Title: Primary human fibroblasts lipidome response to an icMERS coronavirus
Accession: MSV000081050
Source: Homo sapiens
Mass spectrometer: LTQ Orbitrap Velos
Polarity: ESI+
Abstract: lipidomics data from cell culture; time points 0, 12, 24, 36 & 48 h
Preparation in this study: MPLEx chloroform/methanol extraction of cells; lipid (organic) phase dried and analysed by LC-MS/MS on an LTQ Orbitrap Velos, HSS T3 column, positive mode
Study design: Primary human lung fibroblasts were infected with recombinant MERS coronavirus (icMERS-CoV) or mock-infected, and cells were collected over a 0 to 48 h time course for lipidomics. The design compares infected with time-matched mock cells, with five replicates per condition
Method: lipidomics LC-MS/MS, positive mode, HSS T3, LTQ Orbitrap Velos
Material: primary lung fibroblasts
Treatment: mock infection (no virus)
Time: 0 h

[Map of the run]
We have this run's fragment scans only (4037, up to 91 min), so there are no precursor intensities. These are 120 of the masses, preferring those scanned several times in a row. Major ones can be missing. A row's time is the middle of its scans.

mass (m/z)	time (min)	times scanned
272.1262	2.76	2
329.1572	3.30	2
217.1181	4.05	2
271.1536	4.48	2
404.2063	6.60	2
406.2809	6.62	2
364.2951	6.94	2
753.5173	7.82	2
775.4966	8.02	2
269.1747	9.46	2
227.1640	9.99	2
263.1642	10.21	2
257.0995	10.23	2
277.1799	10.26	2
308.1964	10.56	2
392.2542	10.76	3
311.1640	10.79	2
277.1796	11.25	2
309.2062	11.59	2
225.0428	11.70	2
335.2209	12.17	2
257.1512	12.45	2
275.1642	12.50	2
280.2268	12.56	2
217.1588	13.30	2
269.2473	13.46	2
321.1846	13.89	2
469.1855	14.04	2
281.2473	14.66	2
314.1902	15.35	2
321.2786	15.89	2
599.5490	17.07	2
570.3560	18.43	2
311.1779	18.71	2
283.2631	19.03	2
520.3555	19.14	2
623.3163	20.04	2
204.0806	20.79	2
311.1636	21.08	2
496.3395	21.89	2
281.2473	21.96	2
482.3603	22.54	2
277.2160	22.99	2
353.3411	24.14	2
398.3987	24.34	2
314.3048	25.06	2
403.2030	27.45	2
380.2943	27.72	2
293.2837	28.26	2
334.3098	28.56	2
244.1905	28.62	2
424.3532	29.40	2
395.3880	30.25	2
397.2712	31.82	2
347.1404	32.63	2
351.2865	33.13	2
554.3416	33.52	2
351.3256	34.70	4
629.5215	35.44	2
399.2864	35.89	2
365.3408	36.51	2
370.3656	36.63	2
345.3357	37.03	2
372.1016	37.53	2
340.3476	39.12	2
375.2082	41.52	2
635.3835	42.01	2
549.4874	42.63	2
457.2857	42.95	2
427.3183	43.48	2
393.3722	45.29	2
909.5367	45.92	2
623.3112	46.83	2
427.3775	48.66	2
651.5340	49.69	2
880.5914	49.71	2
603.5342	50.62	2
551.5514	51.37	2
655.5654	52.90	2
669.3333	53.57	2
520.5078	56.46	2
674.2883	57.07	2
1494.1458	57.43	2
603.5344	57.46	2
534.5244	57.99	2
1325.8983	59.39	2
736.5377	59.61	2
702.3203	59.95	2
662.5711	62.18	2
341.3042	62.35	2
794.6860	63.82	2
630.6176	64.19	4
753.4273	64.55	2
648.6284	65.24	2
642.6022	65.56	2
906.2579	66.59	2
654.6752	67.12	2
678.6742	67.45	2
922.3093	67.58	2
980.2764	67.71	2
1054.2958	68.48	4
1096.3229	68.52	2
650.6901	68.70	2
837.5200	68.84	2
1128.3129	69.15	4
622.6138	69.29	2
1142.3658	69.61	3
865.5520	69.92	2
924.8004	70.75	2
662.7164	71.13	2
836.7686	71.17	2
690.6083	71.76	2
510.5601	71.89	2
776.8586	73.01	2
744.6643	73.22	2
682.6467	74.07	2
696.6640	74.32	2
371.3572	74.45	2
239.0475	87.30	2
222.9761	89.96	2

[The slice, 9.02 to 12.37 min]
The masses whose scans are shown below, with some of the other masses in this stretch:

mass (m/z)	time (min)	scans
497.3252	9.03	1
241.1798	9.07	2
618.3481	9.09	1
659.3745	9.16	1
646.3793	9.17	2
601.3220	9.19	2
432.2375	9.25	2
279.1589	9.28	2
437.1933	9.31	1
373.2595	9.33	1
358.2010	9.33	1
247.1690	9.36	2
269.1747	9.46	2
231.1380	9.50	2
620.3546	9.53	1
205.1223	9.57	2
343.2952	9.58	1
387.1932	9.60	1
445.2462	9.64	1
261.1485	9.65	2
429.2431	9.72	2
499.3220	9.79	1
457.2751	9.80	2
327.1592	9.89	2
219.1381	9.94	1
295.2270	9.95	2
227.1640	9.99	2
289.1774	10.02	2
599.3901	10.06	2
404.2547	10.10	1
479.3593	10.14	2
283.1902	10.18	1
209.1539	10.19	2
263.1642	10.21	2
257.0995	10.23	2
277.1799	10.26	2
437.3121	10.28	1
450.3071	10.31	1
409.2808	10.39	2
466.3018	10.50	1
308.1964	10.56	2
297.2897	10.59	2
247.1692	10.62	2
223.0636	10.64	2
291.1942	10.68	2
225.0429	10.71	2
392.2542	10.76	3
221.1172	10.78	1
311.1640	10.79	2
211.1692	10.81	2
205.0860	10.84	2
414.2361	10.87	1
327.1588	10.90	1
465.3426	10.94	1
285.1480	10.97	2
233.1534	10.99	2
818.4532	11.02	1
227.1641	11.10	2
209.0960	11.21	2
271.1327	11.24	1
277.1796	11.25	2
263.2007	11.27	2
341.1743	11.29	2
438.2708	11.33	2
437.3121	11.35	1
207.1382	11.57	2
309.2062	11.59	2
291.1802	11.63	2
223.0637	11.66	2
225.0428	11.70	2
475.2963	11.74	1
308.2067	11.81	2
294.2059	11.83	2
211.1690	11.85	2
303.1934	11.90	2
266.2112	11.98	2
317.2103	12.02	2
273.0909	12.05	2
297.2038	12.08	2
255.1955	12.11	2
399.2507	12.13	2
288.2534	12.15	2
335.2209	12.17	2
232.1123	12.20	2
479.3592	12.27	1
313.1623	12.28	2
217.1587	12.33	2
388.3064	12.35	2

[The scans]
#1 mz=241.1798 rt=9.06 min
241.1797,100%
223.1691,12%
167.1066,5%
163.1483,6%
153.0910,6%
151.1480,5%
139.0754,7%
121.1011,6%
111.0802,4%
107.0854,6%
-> Ion formula C14H25O3+; adduct and structure open.
Annotated peaks:
  241.1797 precursor
  223.1691 C14H23O2+ loss of H2O
  167.1066 C10H15O2+ loss of C4H10O
  163.1483 C12H19+ loss of C2H6O3
  153.0910 C9H13O2+ loss of C5H12O
  151.1480 C11H19+ loss of C3H6O3
  139.0754 C8H11O2+
  121.1011 C9H13+
  111.0802 C7H11O+
  107.0854 C8H11+

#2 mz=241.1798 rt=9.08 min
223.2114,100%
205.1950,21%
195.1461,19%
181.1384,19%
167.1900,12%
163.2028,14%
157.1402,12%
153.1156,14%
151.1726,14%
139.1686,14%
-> Ion formula C14H25O3+; adduct and structure open. A better scan would help confirm this. Much of the strong signal is not assigned to this ion.

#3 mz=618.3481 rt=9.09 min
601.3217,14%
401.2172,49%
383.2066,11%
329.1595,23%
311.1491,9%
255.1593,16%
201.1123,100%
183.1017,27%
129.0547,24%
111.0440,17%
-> Likely (AA-BD)3 cyclic, O=C1CCCCC(=O)OCCCCOC(=O)CCCCC(=O)OCCCCOC(=O)CCCCC(=O)OCCCCO1 (C30H48O12, [M+NH4]+).
Annotated peaks:
  601.3217 C30H49O12+ loss of NH3
  401.2172 C20H33O8+
  383.2066 C20H31O7+
  329.1595 C16H25O7+
  311.1491 C16H23O6+
  255.1593 C14H23O4+
  201.1123 C10H17O4+
  183.1017 C10H15O3+
  129.0547 C6H9O3+
  111.0440 C6H7O2+
Chance of each structure for C30H48O12 [M+NH4]+:
  0.82 (AA-BD)3 cyclic, O=C1CCCCC(=O)OCCCCOC(=O)CCCCC(=O)OCCCCOC(=O)CCCCC(=O)OCCCCO1
  0.18 something else

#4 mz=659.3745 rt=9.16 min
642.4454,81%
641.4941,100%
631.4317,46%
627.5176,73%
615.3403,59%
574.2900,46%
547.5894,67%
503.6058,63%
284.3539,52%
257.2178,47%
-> Ion formula C32H55N2O12+; adduct and structure open. Another ion of the same compound would help confirm this. Much of the strong signal is not assigned to this ion.

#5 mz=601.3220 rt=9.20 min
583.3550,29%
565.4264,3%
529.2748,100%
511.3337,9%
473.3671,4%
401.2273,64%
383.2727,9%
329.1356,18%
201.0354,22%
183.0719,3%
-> Ion formula C30H49O12+; adduct and structure open. A better scan would help confirm this.

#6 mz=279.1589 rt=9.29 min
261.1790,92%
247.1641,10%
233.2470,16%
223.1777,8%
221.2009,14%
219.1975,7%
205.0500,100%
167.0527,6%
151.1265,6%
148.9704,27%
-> Ion formula C16H23O4+; adduct and structure open. A better scan would help confirm this. Much of the strong signal is not assigned to this ion.

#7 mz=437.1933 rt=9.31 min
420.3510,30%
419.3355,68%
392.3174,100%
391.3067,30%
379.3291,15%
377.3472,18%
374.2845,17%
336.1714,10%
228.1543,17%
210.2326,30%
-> Tentative composition C24H30NaO6+. Much of the strong signal is not assigned to this ion.

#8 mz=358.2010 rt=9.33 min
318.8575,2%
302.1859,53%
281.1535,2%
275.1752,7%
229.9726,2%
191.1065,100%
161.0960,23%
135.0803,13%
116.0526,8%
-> Likely Bisphenol A diglycidyl ether, CC(C)(c1ccc(OCC2CO2)cc1)c1ccc(OCC2CO2)cc1 (C21H24O4, [M+NH4]+).
Annotated peaks:
  191.1065 C12H15O2+ (*C(C)(C)c1ccc(OCC2CO2)cc1)
  161.0960 C11H13O+
  135.0803 C9H11O+
Chance of each structure for C21H24O4 [M+NH4]+:
  0.86 Bisphenol A diglycidyl ether, CC(C)(c1ccc(OCC2CO2)cc1)c1ccc(OCC2CO2)cc1
  0.03 CC(C)(c1ccc(OCC2CO2)cc1)c1ccc(OC2COC2)cc1
  0.11 something else

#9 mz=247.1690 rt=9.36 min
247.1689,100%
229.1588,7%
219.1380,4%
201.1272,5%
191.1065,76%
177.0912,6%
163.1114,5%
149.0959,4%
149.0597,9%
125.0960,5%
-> Ion formula C16H23O2+; adduct and structure open.
Annotated peaks:
  247.1689 precursor
  229.1588 C16H21O+ loss of H2O
  219.1380 C14H19O2+ loss of C2H4
  201.1272 C14H17O+ loss of C2H6O
  191.1065 C12H15O2+ loss of C4H8
  177.0912 C11H13O2+ loss of C5H10
  163.1114 C11H15O+ loss of C5H8O
  149.0959 C10H13O+ loss of C6H10O
  149.0597 C9H9O2+ loss of C7H14
  125.0960 C8H13O+

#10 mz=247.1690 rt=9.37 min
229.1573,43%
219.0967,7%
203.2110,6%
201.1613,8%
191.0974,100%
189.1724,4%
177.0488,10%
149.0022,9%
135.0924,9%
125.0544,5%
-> Ion formula C16H23O2+; adduct and structure open. A better scan would help confirm this. Much of the strong signal is not assigned to this ion.

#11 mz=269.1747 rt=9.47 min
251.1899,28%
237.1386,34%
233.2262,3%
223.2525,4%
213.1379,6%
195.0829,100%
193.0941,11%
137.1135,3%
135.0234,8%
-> Ion formula C15H25O4+; adduct and structure open. A better scan would help confirm this. Much of the strong signal is not assigned to this ion.

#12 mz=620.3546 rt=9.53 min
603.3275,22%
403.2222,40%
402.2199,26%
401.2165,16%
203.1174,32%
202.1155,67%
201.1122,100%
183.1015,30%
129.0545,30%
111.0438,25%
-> Precursor loses NH3 to 603.3275. Low-mass fragments fit 129.0545 C6H9O3+, 111.0438 C6H7O2+. No confident formula. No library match.

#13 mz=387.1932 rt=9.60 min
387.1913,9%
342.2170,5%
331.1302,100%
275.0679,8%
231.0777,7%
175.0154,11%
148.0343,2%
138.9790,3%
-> Precursor loses C4H8 to 331.1302. Formula candidates: C19H32O6P+, score 0.37. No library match.

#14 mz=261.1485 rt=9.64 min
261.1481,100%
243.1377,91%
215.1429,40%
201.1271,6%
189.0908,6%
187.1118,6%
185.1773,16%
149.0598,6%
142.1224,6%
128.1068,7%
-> C16H21O3+; most likely C16H20O3 as [M+H]+. No structure assigned.
Annotated peaks:
  261.1481 precursor
  243.1377 C16H19O2+ loss of H2O
  215.1429 C15H19O+ loss of CH2O2
  201.1271 C14H17O+ loss of C2H4O2
  189.0908 C12H13O2+ loss of C4H8O
  187.1118 C13H15O+ loss of C3H6O2
  149.0598 C9H9O2+

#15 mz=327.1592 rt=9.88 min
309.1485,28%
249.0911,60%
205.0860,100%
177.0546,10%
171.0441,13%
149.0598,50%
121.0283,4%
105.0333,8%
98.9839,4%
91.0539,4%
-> Ion formula C20H23O4+; adduct and structure open.
Annotated peaks:
  309.1485 C20H21O3+ loss of H2O
  249.0911 C17H13O2+
  205.0860 C12H13O3+
  177.0546 C10H9O3+
  171.0441 C11H7O2+
  149.0598 C9H9O2+
  121.0283 C7H5O2+
  105.0333 C7H5O+
  91.0539 C7H7+

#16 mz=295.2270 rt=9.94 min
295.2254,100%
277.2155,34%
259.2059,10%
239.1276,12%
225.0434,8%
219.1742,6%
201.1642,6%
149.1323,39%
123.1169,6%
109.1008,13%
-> Ion formula C18H31O3+; adduct and structure open.
Annotated peaks:
  295.2254 precursor
  277.2155 C18H29O2+ loss of H2O
  259.2059 C18H27O+ loss of 2 H2O
  219.1742 C15H23O+ loss of C3H8O2
  201.1642 C15H21+
  149.1323 C11H17+
  123.1169 C9H15+
  109.1008 C8H13+

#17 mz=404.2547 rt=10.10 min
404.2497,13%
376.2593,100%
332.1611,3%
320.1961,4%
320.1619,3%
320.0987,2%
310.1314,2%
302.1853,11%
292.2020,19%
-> Tentative composition C22H34N3O4+.
Annotated peaks:
  404.2497 precursor
  376.2593 C21H34N3O3+ loss of CO
  320.1961 C17H26N3O3+ loss of C5H8O
  302.1853 C17H24N3O2+
  292.2020 C16H26N3O2+

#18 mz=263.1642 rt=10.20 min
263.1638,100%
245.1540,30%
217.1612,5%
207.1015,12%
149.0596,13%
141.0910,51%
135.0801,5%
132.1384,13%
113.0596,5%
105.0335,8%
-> Ion formula C16H23O3+; adduct and structure open.
Annotated peaks:
  263.1638 precursor
  245.1540 C16H21O2+ loss of H2O
  207.1015 C12H15O3+ loss of C4H8
  149.0596 C9H9O2+
  141.0910 C8H13O2+
  135.0801 C9H11O+
  113.0596 C6H9O2+
  105.0335 C7H5O+

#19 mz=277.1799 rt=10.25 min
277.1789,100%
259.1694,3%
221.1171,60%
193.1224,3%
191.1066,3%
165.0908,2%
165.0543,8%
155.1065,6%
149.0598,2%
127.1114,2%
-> Ion formula C17H25O3+; adduct and structure open.
Annotated peaks:
  277.1789 precursor
  259.1694 C17H23O2+ loss of H2O
  221.1171 C13H17O3+ loss of C4H8
  193.1224 C12H17O2+ loss of C5H8O
  191.1066 C12H15O2+ loss of C5H10O
  165.0543 C9H9O3+
  155.1065 C9H15O2+

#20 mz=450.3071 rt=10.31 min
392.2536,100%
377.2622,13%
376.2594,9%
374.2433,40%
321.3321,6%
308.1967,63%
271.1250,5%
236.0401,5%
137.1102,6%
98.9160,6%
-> No confident formula. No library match.

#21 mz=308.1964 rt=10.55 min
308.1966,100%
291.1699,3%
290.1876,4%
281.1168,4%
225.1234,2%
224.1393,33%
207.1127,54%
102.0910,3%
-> C16H26N3O3+; most likely C16H25N3O3 as [M+H]+. No structure assigned.
Annotated peaks:
  308.1966 precursor
  291.1699 C16H23N2O3+ loss of NH3
  224.1393 C11H18N3O2+ loss of C5H8O
  207.1127 C11H15N2O2+
  102.0910 C5H12NO+

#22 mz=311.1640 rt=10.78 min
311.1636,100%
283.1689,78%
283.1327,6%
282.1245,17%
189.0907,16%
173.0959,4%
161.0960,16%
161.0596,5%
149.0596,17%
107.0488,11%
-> Ion formula C20H23O3+; adduct and structure open.
Annotated peaks:
  311.1636 precursor
  283.1689 C19H23O2+ loss of CO
  283.1327 C18H19O3+ loss of C2H4
  282.1245 C18H18O3+•
  189.0907 C12H13O2+
  173.0959 C12H13O+
  161.0960 C11H13O+
  161.0596 C10H9O2+
  149.0596 C9H9O2+
  107.0488 C7H7O+

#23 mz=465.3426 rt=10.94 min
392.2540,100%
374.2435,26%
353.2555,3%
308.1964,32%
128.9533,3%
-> Formula candidates: C25H45N4O4+, score 0.40. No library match.

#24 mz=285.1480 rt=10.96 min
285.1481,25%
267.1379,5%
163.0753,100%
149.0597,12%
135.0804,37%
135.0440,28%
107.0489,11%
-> Ion formula C18H21O3+; adduct and structure open.
Annotated peaks:
  285.1481 precursor
  267.1379 C18H19O2+ loss of H2O
  163.0753 C10H11O2+
  149.0597 C9H9O2+
  135.0804 C9H11O+
  135.0440 C8H7O2+
  107.0489 C7H7O+

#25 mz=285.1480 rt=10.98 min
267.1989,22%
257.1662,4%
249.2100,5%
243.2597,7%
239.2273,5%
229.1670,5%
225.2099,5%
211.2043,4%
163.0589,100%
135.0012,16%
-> Ion formula C18H21O3+; adduct and structure open. A better scan would help confirm this. Much of the strong signal is not assigned to this ion.

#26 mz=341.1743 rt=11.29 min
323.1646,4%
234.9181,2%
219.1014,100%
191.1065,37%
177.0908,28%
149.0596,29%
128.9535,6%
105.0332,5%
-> Ion formula C21H25O4+; adduct and structure open.
Annotated peaks:
  323.1646 C21H23O3+ loss of H2O
  219.1014 C13H15O3+
  191.1065 C12H15O2+
  177.0908 C11H13O2+
  149.0596 C9H9O2+
  105.0332 C7H5O+

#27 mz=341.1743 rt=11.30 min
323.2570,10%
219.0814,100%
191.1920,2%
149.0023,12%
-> Ion formula C21H25O4+; adduct and structure open. A better scan would help confirm this. Much of the strong signal is not assigned to this ion.

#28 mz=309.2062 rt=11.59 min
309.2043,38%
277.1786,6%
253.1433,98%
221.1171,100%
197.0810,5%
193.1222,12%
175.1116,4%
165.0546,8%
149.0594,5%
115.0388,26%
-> Ion formula C18H29O4+; adduct and structure open.
Annotated peaks:
  309.2043 precursor
  277.1786 C17H25O3+ loss of CH4O
  253.1433 C14H21O4+ loss of C4H8
  221.1171 C13H17O3+ loss of C5H12O
  197.0810 C10H13O4+
  193.1222 C12H17O2+
  175.1116 C12H15O+
  165.0546 C9H9O3+
  149.0594 C9H9O2+
  115.0388 C5H7O3+

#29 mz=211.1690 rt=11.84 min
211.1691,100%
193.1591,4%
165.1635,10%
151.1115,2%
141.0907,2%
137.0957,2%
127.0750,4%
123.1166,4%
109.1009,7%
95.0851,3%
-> C13H23O2+; most likely C13H22O2 as [M+H]+. No structure assigned.
Annotated peaks:
  211.1691 precursor
  193.1591 C13H21O+ loss of H2O
  165.1635 C12H21+ loss of CH2O2
  151.1115 C10H15O+ loss of C3H8O
  141.0907 C8H13O2+ loss of C5H10
  137.0957 C9H13O+ loss of C4H10O
  127.0750 C7H11O2+ loss of C6H12
  123.1166 C9H15+ loss of C4H8O2
  109.1009 C8H13+
  95.0851 C7H11+
Chance of each structure for C13H22O2 [M+H]+:
  0.17 2-heptyl-3,4-dimethyl-2H-furan-5-one, CCCCCCCC1OC(=O)C(C)=C1C
  0.04 5-methyl-3-(5-methylheptyl)furan-2(5H)-one, CCC(C)CCCCC1=CC(C)OC1=O
  0.03 3-nonylideneoxolan-2-one, CCCCCCCCC=C1CCOC1=O
  0.76 something else

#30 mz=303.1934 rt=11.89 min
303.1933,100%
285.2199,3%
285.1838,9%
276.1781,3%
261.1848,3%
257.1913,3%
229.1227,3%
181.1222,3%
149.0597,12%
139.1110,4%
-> Precursor loses H2O to 285.1838. No confident formula. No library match.

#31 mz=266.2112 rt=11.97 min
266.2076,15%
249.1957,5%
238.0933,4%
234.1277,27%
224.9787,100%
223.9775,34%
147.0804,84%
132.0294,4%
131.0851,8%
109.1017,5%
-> Tentative composition C16H28NO2+. Another ion of the same compound would help confirm this. Much of the strong signal is not assigned to this ion.

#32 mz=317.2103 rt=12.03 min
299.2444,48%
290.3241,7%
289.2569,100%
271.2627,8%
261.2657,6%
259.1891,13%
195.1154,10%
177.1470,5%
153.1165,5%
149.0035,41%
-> Ion formula C20H29O3+; adduct and structure open. A better scan would help confirm this. Much of the strong signal is not assigned to this ion.

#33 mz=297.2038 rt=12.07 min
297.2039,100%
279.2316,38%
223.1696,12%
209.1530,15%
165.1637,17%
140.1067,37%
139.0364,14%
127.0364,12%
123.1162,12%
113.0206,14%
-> Low-mass fragments fit 123.1162 C9H15+. No confident formula. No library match.

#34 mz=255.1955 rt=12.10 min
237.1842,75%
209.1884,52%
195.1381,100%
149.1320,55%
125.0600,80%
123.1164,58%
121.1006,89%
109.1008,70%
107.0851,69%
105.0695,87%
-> Ion formula C15H27O3+; adduct and structure open.
Annotated peaks:
  237.1842 C15H25O2+ loss of H2O
  195.1381 C12H19O2+ loss of C3H8O
  149.1320 C11H17+
  125.0600 C7H9O2+
  123.1164 C9H15+
  121.1006 C9H13+
  109.1008 C8H13+
  107.0851 C8H11+
  105.0695 C8H9+

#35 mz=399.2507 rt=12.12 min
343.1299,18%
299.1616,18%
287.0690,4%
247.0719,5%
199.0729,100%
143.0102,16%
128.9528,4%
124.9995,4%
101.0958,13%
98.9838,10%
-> Likely Tri(butoxyethyl)phosphate, CCCCOCCOP(=O)(OCCOCCCC)OCCOCCCC (C18H39O7P, [M+H]+).
Annotated peaks:
  299.1616 C12H28O6P+ (*OP(=O)(OCCOCCCC)OCCOCCCC)
  199.0729 C6H16O5P+
  143.0102 C2H8O5P+
  101.0958 C6H13O+ (*CCOCCCC)
  98.9838 H4O4P+
Chance of each structure for C18H39O7P [M+H]+:
  0.89 Tri(butoxyethyl)phosphate, CCCCOCCOP(=O)(OCCOCCCC)OCCOCCCC
  0.11 something else

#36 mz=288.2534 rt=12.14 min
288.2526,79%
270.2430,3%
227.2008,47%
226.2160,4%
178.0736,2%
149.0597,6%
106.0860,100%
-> Tentatively Lauryl diethanolamide, CCCCCCCCCCCC(=O)N(CCO)CCO or a related isomer (C16H33NO3, [M+H]+).
Annotated peaks:
  288.2526 precursor
  227.2008 C14H27O2+ loss of C2H7NO
  226.2160 C14H28NO+ loss of C2H6O2
  106.0860 C4H12NO2+

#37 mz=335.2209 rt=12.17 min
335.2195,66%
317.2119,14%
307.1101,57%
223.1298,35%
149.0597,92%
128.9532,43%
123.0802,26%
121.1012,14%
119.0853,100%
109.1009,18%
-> Ion formula C20H31O4+; adduct and structure open.
Annotated peaks:
  335.2195 precursor
  317.2119 C20H29O3+ loss of H2O
  149.0597 C9H9O2+
  123.0802 C8H11O+
  121.1012 C9H13+
  119.0853 C9H11+
  109.1009 C8H13+

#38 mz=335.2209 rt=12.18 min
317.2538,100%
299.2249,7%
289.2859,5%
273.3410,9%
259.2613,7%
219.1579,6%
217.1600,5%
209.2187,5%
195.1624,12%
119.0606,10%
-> Ion formula C20H31O4+; adduct and structure open. A better scan would help confirm this. Much of the strong signal is not assigned to this ion.

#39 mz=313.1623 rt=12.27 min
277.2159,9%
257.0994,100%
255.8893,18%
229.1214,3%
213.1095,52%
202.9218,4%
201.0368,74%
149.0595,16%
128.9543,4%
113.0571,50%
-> C14H26NaO6+; most likely C14H26O6 as [M+Na]+. No structure assigned.
Annotated peaks:
  257.0994 C10H18NaO6+ loss of C4H8
  213.1095 C9H18NaO4+
  201.0368 C6H10NaO6+
  149.0595 C9H9O2+
  113.0571 C4H10NaO2+
Chance of each structure for C14H26O6 [M+Na]+:
  0.14 CC(C)(C)OC(=O)OCCCCOC(=O)OC(C)(C)C (in silico)
  0.86 something else

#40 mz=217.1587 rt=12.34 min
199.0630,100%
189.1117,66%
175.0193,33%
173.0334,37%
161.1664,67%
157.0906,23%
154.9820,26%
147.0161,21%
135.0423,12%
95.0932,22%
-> Ion formula C15H21O+; adduct and structure open. A better scan would help confirm this. Much of the strong signal is not assigned to this ion.

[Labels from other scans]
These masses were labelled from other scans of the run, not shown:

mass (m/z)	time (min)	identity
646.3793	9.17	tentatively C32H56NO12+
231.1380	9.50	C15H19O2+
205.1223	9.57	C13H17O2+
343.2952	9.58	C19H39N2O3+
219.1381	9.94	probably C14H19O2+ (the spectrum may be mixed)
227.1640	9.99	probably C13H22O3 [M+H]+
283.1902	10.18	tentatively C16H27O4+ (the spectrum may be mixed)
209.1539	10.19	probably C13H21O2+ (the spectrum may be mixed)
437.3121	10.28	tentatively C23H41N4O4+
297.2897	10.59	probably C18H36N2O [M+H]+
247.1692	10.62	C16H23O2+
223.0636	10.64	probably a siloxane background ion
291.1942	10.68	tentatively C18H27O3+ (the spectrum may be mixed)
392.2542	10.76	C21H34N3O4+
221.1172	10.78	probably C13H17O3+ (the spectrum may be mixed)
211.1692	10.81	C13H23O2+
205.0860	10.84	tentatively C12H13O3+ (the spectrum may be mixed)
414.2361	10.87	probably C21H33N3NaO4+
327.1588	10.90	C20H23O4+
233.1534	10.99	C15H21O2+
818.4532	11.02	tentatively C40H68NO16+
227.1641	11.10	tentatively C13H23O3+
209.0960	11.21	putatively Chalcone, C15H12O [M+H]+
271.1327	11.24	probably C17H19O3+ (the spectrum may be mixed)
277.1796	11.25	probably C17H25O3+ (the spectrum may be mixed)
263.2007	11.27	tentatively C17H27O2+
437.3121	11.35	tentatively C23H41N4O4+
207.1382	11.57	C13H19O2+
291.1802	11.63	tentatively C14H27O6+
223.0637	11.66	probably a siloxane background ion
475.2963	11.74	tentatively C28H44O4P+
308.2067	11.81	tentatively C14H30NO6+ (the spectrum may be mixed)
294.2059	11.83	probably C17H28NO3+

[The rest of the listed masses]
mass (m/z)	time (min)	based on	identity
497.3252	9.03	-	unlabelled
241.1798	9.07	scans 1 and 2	C14H25O3+
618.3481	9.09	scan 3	likely (AA-BD)3 cyclic, C30H48O12 [M+NH4]+, usually a lab contaminant
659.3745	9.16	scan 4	probably C32H55N2O12+ (the spectrum may be mixed)
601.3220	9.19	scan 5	probably C30H49O12+
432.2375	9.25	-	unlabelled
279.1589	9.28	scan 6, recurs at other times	probably C16H23O4+ (the spectrum may be mixed) (perhaps background, or a peak's tail)
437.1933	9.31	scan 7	tentatively C24H30NaO6+ (the spectrum may be mixed)
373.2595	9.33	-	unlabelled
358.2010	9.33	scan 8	likely Bisphenol A diglycidyl ether, C21H24O4 [M+NH4]+, usually a lab contaminant
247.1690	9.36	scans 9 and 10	C16H23O2+
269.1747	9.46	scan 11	probably C15H25O4+ (the spectrum may be mixed)
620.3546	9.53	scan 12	unlabelled
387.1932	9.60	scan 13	unlabelled
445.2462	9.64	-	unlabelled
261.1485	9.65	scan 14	probably C16H20O3 [M+H]+
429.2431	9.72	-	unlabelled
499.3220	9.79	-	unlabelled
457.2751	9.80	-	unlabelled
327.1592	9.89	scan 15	C20H23O4+
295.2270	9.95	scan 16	C18H31O3+
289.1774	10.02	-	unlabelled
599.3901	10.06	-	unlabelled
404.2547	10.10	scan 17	tentatively C22H34N3O4+
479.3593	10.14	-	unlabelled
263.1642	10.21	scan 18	C16H23O3+
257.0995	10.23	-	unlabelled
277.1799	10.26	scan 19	C17H25O3+
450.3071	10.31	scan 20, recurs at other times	unlabelled (perhaps background, or a peak's tail)
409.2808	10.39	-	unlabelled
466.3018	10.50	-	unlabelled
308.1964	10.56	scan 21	probably C16H25N3O3 [M+H]+
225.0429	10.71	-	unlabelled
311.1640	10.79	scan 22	C20H23O3+
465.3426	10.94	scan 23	unlabelled
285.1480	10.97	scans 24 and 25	C18H21O3+
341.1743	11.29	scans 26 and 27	C21H25O4+
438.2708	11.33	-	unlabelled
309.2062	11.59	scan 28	C18H29O4+
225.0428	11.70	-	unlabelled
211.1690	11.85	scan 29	probably C13H22O2 [M+H]+
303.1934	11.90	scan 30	unlabelled
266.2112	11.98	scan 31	tentatively C16H28NO2+ (the spectrum may be mixed)
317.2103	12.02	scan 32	probably C20H29O3+ (the spectrum may be mixed)
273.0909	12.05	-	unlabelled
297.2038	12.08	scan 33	unlabelled
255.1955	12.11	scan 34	C15H27O3+
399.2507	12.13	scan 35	likely Tri(butoxyethyl)phosphate, C18H39O7P [M+H]+, usually a lab contaminant
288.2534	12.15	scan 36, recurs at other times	tentatively Lauryl diethanolamide or an isomer, C16H33NO3 [M+H]+, usually a lab contaminant (perhaps background, or a peak's tail)
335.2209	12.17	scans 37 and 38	C20H31O4+
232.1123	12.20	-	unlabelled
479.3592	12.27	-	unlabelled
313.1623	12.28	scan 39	probably C14H26O6 [M+Na]+
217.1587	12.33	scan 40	probably C15H21O+ (the spectrum may be mixed)
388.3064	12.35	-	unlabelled